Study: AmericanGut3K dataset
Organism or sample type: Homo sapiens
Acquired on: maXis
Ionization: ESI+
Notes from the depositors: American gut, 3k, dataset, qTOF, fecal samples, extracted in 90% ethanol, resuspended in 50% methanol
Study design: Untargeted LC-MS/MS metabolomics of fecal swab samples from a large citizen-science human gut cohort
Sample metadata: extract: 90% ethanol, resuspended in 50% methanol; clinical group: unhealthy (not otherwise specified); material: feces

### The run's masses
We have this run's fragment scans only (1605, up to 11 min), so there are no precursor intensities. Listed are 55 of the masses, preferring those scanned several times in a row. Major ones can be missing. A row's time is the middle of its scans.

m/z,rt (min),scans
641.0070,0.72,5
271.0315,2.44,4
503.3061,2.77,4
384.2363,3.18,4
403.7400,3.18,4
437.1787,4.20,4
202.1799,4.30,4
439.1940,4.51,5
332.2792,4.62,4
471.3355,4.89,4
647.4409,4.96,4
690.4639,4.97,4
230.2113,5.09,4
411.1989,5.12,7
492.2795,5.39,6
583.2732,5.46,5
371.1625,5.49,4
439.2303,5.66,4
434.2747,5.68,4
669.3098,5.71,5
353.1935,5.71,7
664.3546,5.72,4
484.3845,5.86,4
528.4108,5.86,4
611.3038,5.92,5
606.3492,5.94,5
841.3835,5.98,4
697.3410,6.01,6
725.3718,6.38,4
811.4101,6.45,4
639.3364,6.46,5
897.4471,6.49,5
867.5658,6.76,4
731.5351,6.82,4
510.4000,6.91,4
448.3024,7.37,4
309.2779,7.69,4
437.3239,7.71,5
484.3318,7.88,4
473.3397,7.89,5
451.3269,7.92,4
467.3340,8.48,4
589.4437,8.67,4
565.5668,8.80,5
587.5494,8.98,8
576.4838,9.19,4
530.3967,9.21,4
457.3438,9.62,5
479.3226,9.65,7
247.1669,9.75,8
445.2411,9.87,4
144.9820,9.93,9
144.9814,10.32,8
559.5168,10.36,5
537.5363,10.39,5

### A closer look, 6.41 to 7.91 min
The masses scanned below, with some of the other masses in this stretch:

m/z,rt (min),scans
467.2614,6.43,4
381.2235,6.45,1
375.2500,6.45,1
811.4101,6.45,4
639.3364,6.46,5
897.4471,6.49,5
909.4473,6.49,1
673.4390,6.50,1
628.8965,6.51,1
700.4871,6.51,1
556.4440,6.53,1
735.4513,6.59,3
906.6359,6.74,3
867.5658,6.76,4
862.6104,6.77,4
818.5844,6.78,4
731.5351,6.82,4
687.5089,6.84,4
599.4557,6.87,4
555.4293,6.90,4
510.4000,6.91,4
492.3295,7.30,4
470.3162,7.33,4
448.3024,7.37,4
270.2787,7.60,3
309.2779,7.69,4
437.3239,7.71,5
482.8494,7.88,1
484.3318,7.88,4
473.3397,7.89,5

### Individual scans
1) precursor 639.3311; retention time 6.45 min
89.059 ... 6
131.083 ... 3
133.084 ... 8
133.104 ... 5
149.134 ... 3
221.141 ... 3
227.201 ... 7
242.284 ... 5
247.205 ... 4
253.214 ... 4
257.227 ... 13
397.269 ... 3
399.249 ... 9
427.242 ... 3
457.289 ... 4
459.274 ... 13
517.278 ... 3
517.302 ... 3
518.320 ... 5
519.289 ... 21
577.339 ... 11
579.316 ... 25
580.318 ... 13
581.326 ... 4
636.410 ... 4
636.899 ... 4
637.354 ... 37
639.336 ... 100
Best ion formula, uncertain: C31H52NaO12+. This scan alone may not settle the call. Confidence 0.69.
Peak assignments: m/z 89.059 C4H9O2+; m/z 227.201 C14H27O2+; m/z 247.205 C17H27O+; m/z 257.227 C19H29+; m/z 397.269 C24H38NaO3+; m/z 399.249 C23H36NaO4+; m/z 427.242 C24H36NaO5+; m/z 457.289 C26H42NaO5+ (loss of C5H10O7); m/z 517.302 C26H45O10+ (loss of C5H7NaO2); m/z 519.289 C27H44NaO8+ (loss of C4H8O4); m/z 580.318 C29H49NaO10+•; m/z 581.326 C29H50NaO10+ (loss of C2H2O2); m/z 639.336 C31H52NaO12+ precursor

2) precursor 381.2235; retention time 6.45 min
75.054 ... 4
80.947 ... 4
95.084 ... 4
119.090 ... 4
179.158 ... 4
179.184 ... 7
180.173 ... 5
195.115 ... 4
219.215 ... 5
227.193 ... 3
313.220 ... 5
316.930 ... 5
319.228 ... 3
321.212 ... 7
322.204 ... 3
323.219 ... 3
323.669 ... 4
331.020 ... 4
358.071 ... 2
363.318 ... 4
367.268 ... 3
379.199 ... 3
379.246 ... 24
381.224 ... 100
Best ion formula, uncertain: C19H34NaO6+. This scan alone may not settle the call.

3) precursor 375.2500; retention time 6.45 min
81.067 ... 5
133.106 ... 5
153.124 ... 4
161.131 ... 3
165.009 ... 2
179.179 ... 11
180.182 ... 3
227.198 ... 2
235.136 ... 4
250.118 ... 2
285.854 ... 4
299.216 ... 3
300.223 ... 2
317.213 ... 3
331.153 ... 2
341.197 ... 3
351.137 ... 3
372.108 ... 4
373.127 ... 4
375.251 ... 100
Best ion formula, uncertain: C21H36NaO4+. This scan alone may not settle the call.

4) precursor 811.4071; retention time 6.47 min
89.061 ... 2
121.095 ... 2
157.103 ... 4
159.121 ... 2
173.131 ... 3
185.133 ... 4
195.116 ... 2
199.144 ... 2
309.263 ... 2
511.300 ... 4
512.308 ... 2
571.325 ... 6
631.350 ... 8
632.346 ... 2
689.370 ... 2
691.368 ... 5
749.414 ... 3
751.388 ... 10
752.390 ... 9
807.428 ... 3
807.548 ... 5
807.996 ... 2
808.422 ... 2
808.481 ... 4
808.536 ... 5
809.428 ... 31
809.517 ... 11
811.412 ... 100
Best ion formula, uncertain: C39H64NaO16+. This scan alone may not settle the call.

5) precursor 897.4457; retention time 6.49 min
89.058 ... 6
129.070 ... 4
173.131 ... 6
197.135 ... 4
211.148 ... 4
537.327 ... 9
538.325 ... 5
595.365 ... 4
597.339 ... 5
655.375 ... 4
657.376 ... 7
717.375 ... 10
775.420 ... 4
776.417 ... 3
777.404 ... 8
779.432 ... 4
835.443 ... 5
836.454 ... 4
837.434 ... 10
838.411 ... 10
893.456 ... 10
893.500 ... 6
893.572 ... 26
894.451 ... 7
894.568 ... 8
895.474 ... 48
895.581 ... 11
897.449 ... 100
Best ion formula, uncertain: C43H70NaO18+. This scan alone may not settle the call.

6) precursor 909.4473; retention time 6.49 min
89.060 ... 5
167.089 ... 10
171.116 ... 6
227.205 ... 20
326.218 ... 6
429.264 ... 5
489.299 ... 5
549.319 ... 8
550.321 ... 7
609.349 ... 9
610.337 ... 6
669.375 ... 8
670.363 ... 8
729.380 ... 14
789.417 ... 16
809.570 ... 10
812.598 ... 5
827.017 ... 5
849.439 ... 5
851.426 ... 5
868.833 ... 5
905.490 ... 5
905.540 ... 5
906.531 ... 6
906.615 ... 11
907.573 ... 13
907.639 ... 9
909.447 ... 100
Best ion formula, uncertain: C44H70NaO18+. This scan alone may not settle the call.

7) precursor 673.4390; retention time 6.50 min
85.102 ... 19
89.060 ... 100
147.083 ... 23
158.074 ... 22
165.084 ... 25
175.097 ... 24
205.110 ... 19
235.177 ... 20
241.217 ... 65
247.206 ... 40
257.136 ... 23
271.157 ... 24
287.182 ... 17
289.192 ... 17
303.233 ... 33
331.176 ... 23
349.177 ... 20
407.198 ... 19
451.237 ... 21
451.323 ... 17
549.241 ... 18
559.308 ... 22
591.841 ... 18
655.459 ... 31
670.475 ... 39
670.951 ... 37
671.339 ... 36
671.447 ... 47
Small ions: 89.060 C4H9O2+. Commonly read as 89.060 (polyethylene glycol unit), though other structures fit.

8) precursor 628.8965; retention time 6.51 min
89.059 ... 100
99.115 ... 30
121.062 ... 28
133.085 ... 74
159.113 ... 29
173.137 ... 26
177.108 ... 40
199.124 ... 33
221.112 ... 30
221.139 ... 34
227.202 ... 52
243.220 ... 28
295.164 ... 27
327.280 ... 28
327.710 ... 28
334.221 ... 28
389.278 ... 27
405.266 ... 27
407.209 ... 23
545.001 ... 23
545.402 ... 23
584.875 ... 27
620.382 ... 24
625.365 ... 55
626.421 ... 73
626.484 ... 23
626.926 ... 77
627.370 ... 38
Small ions: 89.059 C4H9O2+. Commonly read as 89.059 (polyethylene glycol unit), though other structures fit.

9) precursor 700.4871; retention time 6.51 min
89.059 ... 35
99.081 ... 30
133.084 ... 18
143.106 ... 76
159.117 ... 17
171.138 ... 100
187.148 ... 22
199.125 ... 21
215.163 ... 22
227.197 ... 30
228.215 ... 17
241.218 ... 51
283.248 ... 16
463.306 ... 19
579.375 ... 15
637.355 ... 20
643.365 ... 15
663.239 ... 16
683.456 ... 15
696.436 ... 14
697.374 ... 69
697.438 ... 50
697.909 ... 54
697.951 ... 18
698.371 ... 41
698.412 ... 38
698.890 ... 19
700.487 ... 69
Best ion formula, uncertain: C34H70NO13+. This scan alone may not settle the call. Much of the strong signal is not assigned to this ion.

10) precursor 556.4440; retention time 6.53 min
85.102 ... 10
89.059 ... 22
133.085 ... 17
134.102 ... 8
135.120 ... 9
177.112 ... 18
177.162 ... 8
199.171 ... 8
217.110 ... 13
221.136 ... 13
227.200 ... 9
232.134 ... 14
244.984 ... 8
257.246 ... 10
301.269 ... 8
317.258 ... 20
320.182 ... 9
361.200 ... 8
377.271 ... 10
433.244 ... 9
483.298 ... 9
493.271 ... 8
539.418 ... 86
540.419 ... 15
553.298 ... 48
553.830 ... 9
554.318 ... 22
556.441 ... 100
Ion formula C28H62NO9+; adduct and structure open. This scan alone may not settle the call.

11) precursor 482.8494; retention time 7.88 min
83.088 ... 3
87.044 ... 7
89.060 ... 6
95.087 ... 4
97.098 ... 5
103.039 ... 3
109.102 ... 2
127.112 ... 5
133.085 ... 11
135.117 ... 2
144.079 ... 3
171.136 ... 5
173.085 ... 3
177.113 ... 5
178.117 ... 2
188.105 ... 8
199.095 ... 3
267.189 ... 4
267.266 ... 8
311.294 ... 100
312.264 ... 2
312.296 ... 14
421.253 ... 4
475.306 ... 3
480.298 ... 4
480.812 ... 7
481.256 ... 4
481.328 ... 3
Small ions: 89.060 C4H9O2+, 87.044 C4H7O2+.

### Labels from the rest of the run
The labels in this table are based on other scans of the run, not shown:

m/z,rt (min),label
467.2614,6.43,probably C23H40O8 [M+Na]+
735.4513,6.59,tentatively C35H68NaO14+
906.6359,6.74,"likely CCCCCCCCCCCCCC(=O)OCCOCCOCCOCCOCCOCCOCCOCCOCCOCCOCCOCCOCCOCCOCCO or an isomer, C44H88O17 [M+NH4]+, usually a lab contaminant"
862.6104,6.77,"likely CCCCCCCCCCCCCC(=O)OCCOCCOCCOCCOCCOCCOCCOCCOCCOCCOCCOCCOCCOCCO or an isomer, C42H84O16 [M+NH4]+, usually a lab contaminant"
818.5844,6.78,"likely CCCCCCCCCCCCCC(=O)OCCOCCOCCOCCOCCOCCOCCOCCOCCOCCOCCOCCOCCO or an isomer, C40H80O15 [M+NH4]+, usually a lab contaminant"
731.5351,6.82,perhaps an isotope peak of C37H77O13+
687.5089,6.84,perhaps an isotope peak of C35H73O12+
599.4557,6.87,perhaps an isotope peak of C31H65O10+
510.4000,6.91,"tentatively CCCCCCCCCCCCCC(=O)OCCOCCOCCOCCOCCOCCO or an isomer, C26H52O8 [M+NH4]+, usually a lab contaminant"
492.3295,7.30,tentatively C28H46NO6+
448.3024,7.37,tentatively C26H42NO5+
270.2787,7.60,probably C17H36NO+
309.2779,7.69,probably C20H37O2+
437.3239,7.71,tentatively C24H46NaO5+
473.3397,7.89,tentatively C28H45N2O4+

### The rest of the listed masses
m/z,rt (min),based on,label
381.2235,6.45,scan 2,tentatively C19H34NaO6+
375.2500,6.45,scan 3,tentatively C21H36NaO4+
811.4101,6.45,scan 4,tentatively C39H64NaO16+
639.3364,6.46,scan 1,tentatively C31H52NaO12+
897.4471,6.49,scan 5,tentatively C43H70NaO18+
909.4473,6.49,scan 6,tentatively C44H70NaO18+
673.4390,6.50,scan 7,unassigned
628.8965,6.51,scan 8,unassigned
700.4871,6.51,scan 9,tentatively C34H70NO13+ (the spectrum may be mixed)
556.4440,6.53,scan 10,probably C28H62NO9+
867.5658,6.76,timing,"probably [M+Na]+ of the molecule that gives 862.6104 (C42H84O16), usually a lab contaminant"
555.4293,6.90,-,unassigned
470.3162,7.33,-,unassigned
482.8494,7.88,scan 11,unassigned
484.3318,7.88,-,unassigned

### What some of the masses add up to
- At 6.77 min, 2 masses probably come from one molecule, likely CCCCCCCCCCCCCC(=O)OCCOCCOCCOCCOCCOCCOCCOCCOCCOCCOCCOCCOCCOCCO or an isomer (C42H84O16), usually a lab contaminant: 862.6104 [M+NH4]+ and 867.5658 [M+Na]+.